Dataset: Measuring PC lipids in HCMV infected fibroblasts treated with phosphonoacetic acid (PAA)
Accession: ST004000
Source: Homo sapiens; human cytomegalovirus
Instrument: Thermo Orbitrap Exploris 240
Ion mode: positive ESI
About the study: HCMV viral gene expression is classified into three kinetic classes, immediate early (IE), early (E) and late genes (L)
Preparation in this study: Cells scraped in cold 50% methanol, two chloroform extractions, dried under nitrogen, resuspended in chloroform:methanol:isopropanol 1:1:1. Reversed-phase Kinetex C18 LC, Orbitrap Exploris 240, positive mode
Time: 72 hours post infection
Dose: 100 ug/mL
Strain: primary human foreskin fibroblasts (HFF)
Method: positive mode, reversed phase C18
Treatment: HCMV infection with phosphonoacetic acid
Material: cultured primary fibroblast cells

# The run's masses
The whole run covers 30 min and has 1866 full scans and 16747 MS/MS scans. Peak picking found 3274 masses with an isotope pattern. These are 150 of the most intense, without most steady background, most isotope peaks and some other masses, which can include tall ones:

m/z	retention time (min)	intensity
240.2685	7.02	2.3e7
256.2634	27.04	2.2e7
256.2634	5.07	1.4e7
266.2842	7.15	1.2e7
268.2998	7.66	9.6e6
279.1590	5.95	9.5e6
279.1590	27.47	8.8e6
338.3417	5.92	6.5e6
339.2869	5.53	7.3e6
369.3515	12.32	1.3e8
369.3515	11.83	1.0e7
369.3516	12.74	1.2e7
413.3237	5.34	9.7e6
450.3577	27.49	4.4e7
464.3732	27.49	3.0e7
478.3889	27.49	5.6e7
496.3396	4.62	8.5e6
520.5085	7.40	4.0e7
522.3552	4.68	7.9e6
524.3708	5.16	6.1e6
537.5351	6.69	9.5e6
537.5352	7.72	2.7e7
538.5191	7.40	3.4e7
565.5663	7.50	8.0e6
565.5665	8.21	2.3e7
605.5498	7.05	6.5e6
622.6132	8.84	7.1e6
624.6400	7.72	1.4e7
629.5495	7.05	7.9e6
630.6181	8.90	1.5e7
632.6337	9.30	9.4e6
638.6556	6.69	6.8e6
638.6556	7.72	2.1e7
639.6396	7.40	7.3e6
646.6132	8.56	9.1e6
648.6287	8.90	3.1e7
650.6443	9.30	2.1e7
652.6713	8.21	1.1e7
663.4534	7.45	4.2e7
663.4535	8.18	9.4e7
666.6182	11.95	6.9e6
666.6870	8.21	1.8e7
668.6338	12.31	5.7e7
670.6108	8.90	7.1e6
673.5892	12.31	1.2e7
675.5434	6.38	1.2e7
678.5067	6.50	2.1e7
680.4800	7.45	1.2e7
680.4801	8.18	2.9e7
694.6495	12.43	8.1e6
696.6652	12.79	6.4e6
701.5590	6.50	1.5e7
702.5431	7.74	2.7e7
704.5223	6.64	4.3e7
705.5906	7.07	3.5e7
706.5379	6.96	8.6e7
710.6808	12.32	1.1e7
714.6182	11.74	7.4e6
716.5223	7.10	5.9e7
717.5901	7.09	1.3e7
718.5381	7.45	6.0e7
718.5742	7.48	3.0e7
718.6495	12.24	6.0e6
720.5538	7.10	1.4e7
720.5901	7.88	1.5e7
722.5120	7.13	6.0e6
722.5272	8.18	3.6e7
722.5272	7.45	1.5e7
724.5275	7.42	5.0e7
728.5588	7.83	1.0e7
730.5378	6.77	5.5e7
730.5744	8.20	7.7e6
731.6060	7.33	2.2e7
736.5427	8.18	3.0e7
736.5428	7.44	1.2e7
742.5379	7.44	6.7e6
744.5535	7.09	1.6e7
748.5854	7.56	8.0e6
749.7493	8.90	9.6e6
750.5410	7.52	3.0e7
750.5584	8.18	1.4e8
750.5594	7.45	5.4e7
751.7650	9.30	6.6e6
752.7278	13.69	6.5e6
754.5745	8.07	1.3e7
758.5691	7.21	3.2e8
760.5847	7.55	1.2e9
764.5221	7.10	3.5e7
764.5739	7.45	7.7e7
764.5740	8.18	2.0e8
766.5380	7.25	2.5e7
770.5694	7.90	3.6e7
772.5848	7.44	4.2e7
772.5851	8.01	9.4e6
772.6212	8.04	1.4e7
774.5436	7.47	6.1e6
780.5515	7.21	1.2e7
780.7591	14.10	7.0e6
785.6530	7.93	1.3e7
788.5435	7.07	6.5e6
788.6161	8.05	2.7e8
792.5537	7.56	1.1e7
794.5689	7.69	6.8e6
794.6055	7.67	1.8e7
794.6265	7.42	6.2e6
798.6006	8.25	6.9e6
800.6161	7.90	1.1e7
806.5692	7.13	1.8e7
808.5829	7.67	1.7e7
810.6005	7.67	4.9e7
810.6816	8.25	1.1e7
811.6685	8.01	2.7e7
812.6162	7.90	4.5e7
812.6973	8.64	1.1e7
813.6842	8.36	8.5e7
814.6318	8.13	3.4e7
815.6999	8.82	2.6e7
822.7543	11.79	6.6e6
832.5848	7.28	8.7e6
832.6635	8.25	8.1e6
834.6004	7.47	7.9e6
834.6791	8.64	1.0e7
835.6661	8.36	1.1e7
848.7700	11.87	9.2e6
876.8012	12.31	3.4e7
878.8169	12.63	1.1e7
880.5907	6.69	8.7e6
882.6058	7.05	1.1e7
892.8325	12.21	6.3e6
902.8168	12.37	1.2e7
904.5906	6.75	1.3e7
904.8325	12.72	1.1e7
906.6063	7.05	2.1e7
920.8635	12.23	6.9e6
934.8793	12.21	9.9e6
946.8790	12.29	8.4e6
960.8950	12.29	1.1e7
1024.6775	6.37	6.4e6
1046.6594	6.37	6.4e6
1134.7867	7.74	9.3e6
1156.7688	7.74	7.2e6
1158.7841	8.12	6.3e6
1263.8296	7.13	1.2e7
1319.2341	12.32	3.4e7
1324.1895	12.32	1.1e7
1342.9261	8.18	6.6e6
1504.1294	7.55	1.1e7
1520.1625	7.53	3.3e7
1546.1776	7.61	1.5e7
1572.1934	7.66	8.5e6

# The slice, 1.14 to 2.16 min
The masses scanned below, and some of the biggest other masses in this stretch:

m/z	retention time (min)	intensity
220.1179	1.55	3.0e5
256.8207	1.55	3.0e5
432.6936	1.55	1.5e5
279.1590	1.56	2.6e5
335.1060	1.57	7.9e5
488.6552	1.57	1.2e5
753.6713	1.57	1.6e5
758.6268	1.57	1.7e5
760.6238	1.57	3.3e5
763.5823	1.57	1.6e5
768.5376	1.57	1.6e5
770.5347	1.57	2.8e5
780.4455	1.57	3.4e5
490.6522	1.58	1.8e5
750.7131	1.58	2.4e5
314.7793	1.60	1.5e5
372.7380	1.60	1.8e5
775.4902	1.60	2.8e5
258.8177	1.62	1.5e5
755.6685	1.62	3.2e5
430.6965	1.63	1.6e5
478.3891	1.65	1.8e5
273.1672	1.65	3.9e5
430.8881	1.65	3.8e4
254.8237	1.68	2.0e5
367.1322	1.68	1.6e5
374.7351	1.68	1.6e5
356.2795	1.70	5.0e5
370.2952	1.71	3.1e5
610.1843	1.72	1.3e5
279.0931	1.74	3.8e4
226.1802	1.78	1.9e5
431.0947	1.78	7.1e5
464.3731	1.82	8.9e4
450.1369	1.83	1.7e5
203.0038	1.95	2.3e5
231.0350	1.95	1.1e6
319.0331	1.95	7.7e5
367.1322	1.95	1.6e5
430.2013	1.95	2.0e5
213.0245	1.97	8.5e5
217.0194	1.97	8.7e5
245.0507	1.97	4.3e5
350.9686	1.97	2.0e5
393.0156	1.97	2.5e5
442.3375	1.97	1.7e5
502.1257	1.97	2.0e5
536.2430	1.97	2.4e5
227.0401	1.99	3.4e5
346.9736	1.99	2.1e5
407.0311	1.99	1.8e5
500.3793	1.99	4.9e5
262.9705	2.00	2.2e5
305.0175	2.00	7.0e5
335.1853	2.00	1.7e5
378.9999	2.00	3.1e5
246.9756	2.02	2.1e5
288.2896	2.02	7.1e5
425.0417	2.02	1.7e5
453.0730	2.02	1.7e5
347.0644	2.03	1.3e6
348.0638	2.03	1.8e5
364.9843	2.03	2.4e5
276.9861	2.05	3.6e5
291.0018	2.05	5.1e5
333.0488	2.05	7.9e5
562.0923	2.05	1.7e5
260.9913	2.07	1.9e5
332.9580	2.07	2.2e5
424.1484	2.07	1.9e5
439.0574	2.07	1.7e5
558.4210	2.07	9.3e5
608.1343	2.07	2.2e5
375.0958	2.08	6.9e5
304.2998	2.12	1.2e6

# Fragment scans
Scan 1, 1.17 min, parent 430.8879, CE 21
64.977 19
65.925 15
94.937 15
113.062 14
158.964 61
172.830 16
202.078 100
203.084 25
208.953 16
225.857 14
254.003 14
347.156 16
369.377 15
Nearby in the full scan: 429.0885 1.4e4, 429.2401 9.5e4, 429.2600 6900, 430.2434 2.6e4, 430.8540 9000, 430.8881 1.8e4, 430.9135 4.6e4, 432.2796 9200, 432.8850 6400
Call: Likely inorganic or metal-containing ion. This scan alone may not settle the call. The spectrum may be mixed.

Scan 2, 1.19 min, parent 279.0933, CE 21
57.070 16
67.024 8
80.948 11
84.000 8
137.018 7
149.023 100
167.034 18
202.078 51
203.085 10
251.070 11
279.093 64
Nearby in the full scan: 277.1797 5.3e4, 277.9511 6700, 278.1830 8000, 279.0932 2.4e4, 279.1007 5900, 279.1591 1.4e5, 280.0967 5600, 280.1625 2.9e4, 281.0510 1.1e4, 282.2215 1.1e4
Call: Ion formula probably C18H16OP+. This spectrum alone may not be enough to confirm it. The spectrum may be mixed.

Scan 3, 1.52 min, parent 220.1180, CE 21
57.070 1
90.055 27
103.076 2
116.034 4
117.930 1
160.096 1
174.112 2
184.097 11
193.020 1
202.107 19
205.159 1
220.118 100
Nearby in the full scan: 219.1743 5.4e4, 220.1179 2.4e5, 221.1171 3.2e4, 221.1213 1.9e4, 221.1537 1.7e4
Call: Level 2: pantothenic acid | C9H17NO5 | [M+H]+ | CC(C)(CO)C(O)C(=O)NCCC(=O)O. Compound class: Organic oxygen compounds > Organooxygen compounds.
Assigned peaks:
  m/z 220.118 C9H18NO5+ precursor
  m/z 202.107 C9H16NO4+ (H2O lost)
  m/z 184.097 C9H14NO3+ (2 H2O lost)
  m/z 174.112 C8H16NO3+ (CH2O2 lost)
  m/z 116.034 C4H6NO3+ (C5H12O2 lost)
  m/z 103.076 C5H11O2+ (C4H7NO3 lost)
  m/z 90.055 C3H8NO2+ (C6H10O3 lost)

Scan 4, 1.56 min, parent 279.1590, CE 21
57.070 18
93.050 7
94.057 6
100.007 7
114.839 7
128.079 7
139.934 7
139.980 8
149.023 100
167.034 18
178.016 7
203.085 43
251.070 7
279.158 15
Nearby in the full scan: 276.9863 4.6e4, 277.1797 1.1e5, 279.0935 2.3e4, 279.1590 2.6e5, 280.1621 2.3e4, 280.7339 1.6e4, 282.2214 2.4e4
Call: C16H23O4+; most likely C16H22O4 as [M+H]+. No structure assigned. Class: Benzene and substituted derivatives. This scan alone may not settle the call.
Assigned peaks:
  m/z 279.158 C16H23O4+ precursor
  m/z 167.034 C8H7O4+ (C8H16 lost)
  m/z 149.023 C8H5O3+ (C8H18O lost)
  m/z 57.070 C4H9+
Chance of each structure for C16H22O4 [M+H]+:
  Dibutyl phthalate, CCCCOC(=O)c1ccccc1C(=O)OCCCC: 0.27
  Octyl hydrogen phthalate, CCCCCCCCOC(=O)c1ccccc1C(=O)O: 0.05
  Diisobutyl phthalate, CC(C)COC(=O)c1ccccc1C(=O)OCC(C)C: 0.04
  MEHP, CCCCC(CC)COC(=O)c1ccccc1C(=O)O: 0.04
  not listed: 0.60

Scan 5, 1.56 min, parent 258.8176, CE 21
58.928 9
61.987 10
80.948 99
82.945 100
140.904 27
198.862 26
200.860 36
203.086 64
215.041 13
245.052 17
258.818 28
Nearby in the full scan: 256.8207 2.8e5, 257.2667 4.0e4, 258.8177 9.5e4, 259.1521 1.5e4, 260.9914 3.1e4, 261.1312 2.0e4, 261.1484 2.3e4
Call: Likely inorganic or metal-containing ion.

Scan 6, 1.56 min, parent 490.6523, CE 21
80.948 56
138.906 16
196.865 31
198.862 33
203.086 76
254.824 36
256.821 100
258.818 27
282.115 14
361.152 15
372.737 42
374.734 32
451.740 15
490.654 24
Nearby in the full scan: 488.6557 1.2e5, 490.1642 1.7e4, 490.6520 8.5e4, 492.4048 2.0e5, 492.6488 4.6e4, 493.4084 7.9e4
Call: Likely inorganic or metal-containing ion.

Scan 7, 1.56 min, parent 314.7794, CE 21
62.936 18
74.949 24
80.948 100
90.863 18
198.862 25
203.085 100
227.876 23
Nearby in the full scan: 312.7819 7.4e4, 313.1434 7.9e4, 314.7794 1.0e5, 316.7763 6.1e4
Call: Likely inorganic or metal-containing ion.

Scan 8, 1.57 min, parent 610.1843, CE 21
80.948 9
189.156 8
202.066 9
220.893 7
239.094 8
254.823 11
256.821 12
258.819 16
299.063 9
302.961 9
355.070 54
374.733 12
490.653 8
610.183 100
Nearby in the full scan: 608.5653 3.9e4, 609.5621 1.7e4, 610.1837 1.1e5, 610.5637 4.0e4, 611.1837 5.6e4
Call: Likely siloxane background ion. This scan alone may not settle the call.

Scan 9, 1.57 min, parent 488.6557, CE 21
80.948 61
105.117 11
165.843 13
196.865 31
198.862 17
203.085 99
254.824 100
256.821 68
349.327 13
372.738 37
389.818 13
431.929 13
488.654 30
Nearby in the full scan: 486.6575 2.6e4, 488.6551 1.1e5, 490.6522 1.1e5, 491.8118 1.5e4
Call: Likely inorganic or metal-containing ion.

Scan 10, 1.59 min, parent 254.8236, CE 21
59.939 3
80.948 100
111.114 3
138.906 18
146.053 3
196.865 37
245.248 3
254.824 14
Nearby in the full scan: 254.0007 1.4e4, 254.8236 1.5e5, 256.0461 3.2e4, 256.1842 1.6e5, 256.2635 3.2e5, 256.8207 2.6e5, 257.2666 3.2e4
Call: Reads as salt cluster ion (Cl4Na5+).

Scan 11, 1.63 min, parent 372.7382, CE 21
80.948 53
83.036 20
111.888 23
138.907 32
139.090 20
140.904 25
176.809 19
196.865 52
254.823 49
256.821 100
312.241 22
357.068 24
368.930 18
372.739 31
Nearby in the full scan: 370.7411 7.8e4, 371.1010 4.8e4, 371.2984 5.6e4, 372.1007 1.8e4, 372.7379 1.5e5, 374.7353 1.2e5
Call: Likely inorganic or metal-containing ion.

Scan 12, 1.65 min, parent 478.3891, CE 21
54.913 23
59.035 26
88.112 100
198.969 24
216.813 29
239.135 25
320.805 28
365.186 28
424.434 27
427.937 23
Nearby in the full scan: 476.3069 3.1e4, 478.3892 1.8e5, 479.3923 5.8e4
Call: Ion formula probably C29H52NO4+. Some main peaks are unassigned, so the spectrum may be mixed.

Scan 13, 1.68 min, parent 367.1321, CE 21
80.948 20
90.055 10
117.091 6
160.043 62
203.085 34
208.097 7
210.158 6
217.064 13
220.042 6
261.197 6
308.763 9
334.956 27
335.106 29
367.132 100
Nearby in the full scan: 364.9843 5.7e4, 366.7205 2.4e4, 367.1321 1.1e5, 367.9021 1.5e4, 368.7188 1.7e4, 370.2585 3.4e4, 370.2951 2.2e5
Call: C17H23N2O5S+; most likely C17H22N2O5S as [M+H]+. No structure assigned.
Assigned peaks:
  m/z 367.132 C17H23N2O5S+ precursor
  m/z 335.106 C16H19N2O4S+ (CH4O lost)
  m/z 220.042 C11H10NO2S+ (C6H13NO3 lost)
  m/z 208.097 C11H14NO3+ (C6H9NO2S lost)
  m/z 160.043 C6H10NO2S+
  m/z 117.091 C6H13O2+
  m/z 90.055 C3H8NO2+

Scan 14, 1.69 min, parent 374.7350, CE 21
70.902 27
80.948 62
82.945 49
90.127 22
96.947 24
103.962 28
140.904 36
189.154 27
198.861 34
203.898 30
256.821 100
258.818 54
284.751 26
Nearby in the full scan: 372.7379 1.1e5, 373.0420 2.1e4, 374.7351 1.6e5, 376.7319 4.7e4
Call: Likely inorganic or metal-containing ion.

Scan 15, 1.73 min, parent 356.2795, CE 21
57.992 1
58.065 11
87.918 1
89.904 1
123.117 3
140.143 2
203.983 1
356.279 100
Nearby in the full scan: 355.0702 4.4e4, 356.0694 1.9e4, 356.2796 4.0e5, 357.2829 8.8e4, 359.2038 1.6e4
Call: C20H38NO4+; most likely C20H37NO4 as [M+H]+. No structure assigned. Class: Fatty Acyls.
Assigned peaks:
  m/z 356.279 C20H38NO4+ precursor
  m/z 140.143 C9H18N+
  m/z 123.117 C9H15+
  m/z 58.065 C3H8N+
  m/z 57.992 CNO2+
Chance of each structure for C20H37NO4 [M+H]+:
  COC(=O)CCCCCCCCC(=O)OC1CC(C)(C)NC(C)(C)C1 (in silico): 0.11
  CCC(C)(CC(C)(C)C(=O)OC)C(=O)OC1CC(C)(C)NC(C)(C)C1: 0.03
  not listed: 0.86

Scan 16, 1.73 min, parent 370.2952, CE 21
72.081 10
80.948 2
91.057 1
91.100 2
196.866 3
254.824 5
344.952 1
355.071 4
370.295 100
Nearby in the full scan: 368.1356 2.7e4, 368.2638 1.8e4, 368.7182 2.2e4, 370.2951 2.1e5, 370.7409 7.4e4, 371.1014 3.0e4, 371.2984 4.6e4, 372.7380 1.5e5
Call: Ion formula probably C21H40NO4+. This scan alone may not settle the call.

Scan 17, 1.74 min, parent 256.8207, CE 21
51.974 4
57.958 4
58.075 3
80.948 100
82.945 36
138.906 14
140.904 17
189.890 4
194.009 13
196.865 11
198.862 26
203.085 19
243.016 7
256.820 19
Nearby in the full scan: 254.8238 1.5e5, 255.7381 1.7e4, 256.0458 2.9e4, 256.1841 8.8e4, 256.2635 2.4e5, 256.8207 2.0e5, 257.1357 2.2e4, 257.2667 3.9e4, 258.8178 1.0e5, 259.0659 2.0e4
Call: Likely inorganic or metal-containing ion. The spectrum may be mixed.

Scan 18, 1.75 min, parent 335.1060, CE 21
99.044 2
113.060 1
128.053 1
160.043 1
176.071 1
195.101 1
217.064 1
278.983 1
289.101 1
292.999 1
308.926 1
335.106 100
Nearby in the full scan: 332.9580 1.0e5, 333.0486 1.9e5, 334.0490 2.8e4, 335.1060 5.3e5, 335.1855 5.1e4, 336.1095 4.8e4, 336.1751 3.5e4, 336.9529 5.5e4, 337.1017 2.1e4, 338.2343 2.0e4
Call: [M+H]+ of C16H18N2O4S; a weak lead is Penicillin G, CC1(C)SC2C(NC(=O)Cc3ccccc3)C(=O)N2C1C(=O)O or something close to it.
Assigned peaks:
  m/z 335.106 C16H19N2O4S+ precursor
  m/z 289.101 C15H17N2O2S+ (CH2O2 lost)
  m/z 217.064 C8H13N2O3S+ (C8H6O lost)
  m/z 195.101 C11H15O3+ (C5H4N2OS lost)
  m/z 176.071 C10H10NO2+ (C6H9NO2S lost)
  m/z 160.043 C6H10NO2S+ (C10H9NO2 lost)
  m/z 128.053 C6H10NS+
  m/z 113.060 C6H9O2+
  m/z 99.044 C5H7O2+
Chance of each structure for C16H18N2O4S [M+H]+:
  Penicillin G, CC1(C)SC2C(NC(=O)Cc3ccccc3)C(=O)N2C1C(=O)O: 0.46
  not listed: 0.54

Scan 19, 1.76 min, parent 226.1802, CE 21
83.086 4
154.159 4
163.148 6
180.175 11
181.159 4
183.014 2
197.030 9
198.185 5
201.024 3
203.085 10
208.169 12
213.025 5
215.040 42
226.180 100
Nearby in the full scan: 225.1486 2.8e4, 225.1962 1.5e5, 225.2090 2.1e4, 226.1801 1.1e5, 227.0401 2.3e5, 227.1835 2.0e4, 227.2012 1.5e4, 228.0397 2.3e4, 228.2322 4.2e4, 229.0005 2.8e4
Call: Ion formula probably C13H24NO2+. This spectrum alone may not be enough to confirm it.

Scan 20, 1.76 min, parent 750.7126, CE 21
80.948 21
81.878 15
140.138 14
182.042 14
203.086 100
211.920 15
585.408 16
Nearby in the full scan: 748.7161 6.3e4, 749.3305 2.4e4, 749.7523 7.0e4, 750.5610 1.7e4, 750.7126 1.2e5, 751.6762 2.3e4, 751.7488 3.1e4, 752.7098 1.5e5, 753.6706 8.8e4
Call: Ranked ion formulas (unconfirmed): C51H92NO2+, score 0.26.

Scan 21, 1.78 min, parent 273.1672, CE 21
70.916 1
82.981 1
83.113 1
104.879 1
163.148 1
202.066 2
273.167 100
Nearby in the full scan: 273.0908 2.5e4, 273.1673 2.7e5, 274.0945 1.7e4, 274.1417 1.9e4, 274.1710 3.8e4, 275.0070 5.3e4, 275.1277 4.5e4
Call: The ion is C12H26NaO5+. Another ion of the same compound would help confirm this.

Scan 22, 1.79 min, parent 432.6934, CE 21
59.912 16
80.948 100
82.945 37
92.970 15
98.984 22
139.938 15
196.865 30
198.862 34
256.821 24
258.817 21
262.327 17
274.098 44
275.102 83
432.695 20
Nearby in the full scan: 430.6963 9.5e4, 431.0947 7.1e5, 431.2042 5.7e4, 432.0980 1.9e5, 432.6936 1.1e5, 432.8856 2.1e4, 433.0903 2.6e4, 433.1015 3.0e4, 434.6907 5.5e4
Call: Likely inorganic or metal-containing ion. The spectrum may be mixed.

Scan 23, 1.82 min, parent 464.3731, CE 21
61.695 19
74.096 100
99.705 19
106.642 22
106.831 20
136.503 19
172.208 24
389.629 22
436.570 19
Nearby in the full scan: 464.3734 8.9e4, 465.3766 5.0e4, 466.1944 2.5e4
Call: The ion is C28H50NO4+. This scan alone may not settle the call. Some main peaks are unassigned, so the spectrum may be mixed.

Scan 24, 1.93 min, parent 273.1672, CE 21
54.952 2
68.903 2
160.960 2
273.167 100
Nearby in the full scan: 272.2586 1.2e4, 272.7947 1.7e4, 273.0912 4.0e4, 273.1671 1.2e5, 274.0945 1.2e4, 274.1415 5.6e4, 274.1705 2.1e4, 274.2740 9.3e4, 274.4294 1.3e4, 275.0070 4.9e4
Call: Ion formula probably C12H26NaO5+. Another ion of the same compound would help confirm this.

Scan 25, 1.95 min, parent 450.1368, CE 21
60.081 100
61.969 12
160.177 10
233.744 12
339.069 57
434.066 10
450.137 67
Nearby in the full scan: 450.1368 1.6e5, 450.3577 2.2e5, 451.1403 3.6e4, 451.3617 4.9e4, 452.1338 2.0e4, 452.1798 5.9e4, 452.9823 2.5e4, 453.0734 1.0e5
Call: Ranked ion formulas (unconfirmed): C25H24NO5S+, score 0.77. Top candidate: [M+H]+ of C25H23NO5S. Under C25H24NO5S+: assigned ions: 339.069 C19H15O4S+, 60.081 C3H10N+. The spectrum may be mixed.

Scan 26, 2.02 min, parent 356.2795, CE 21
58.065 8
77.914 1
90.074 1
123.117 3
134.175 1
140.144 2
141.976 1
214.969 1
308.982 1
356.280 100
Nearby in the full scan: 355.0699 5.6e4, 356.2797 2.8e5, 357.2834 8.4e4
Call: C20H38NO4+; most likely C20H37NO4 as [M+H]+. No structure assigned. Class: Fatty Acyls.
Assigned peaks:
  m/z 356.280 C20H38NO4+ precursor
  m/z 140.144 C9H18N+
  m/z 123.117 C9H15+
  m/z 58.065 C3H8N+

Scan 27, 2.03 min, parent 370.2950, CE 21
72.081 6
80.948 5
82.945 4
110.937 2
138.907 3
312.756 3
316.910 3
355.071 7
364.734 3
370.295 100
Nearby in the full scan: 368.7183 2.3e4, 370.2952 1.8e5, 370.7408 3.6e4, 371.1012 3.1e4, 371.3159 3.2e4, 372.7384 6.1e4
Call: Ion formula probably C21H40NO4+. This scan alone may not settle the call.

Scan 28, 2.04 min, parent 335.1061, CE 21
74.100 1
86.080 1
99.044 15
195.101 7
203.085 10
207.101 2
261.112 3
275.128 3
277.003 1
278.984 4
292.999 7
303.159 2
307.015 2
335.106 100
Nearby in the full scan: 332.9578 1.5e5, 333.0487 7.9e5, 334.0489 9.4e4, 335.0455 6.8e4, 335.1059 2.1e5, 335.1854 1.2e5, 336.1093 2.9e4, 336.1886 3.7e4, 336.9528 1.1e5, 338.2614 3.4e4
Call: [M+H]+ of C16H18N2O4S; a weak lead is Penicillin G, CC1(C)SC2C(NC(=O)Cc3ccccc3)C(=O)N2C1C(=O)O or something close to it.
Assigned peaks:
  m/z 335.106 C16H19N2O4S+ precursor
  m/z 275.128 C16H19O4+ (N2S lost)
  m/z 261.112 C15H17O4+ (CH2N2S lost)
  m/z 207.101 C12H15O3+ (C4H4N2OS lost)
  m/z 203.085 C8H15N2O2S+ (C8H4O2 lost)
  m/z 195.101 C11H15O3+ (C5H4N2OS lost)
  m/z 99.044 C5H7O2+

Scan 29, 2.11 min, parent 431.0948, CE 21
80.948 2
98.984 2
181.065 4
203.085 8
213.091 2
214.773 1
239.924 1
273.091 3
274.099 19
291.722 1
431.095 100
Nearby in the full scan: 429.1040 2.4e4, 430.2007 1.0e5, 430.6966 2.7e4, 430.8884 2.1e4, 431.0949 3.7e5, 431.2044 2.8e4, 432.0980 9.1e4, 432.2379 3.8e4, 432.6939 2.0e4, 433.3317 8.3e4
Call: Ranked ion formulas (unconfirmed): C25H19O5S+, score 0.41.

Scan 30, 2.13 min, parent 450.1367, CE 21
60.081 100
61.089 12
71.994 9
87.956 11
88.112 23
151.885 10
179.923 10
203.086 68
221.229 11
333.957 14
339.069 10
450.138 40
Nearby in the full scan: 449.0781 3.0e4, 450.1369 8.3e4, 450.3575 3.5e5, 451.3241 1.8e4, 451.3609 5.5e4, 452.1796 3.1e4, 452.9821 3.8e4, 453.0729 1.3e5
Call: Ranked ion formulas (unconfirmed): C25H24NO5S+, score 0.64; C19H25NNaO10+, score 0.18. Under C25H24NO5S+: fragment formulas: 339.069 C19H15O4S+, 203.086 C16H11+, 88.112 C5H14N+, 60.081 C3H10N+. The spectrum may be mixed.

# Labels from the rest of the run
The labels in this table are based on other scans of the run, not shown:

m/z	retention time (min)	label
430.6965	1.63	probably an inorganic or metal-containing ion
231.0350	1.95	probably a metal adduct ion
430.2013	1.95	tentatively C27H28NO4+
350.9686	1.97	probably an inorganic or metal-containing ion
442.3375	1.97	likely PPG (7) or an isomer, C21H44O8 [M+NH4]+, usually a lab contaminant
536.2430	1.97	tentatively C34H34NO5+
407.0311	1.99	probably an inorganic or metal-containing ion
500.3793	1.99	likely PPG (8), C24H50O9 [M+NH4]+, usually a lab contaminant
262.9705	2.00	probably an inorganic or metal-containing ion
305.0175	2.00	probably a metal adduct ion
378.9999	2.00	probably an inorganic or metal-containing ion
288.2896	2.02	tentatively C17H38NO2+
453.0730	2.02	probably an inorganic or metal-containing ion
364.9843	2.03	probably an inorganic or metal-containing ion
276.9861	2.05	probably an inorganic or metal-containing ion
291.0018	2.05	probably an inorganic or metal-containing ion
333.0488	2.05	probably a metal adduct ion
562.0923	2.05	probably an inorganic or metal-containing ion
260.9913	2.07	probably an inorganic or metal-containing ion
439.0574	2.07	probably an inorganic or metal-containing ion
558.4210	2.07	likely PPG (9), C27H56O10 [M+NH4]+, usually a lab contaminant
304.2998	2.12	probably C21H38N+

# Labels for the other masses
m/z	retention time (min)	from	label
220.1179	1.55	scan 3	putatively pantothenic acid, C9H17NO5 [M+H]+
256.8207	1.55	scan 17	probably an inorganic or metal-containing ion
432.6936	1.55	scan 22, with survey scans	probably an isotope peak of 430.6965
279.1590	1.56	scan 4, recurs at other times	probably C16H22O4 [M+H]+ (perhaps background, or a peak's tail)
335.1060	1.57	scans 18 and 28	tentatively Penicillin G or an isomer, C16H18N2O4S [M+H]+
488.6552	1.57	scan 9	probably an inorganic or metal-containing ion
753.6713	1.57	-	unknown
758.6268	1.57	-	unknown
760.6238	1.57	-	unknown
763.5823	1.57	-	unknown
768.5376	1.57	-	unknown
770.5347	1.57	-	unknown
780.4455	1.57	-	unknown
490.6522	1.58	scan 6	probably an inorganic or metal-containing ion
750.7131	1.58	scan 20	unknown
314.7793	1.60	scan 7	probably an inorganic or metal-containing ion
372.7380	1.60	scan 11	probably an inorganic or metal-containing ion
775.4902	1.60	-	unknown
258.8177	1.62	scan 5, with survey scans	probably an isotope peak of 256.8207
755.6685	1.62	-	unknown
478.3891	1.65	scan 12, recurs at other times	tentatively C29H52NO4+ (the spectrum may be mixed) (perhaps background, or a peak's tail)
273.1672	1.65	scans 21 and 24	probably C12H26NaO5+
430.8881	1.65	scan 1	probably an inorganic or metal-containing ion
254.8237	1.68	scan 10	probably a salt cluster ion
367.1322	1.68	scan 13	probably C17H22N2O5S [M+H]+
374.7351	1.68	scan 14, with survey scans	probably an isotope peak of 372.7380
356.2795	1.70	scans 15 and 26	probably C20H37NO4 [M+H]+
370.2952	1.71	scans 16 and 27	tentatively C21H40NO4+
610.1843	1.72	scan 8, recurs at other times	probably a siloxane background ion (perhaps background, or a peak's tail)
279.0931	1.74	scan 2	tentatively C18H16OP+ (the spectrum may be mixed)
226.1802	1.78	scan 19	tentatively C13H24NO2+
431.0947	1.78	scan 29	unknown
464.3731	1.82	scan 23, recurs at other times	probably C28H50NO4+ (the spectrum may be mixed) (perhaps background, or a peak's tail)
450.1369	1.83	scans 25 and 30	unknown
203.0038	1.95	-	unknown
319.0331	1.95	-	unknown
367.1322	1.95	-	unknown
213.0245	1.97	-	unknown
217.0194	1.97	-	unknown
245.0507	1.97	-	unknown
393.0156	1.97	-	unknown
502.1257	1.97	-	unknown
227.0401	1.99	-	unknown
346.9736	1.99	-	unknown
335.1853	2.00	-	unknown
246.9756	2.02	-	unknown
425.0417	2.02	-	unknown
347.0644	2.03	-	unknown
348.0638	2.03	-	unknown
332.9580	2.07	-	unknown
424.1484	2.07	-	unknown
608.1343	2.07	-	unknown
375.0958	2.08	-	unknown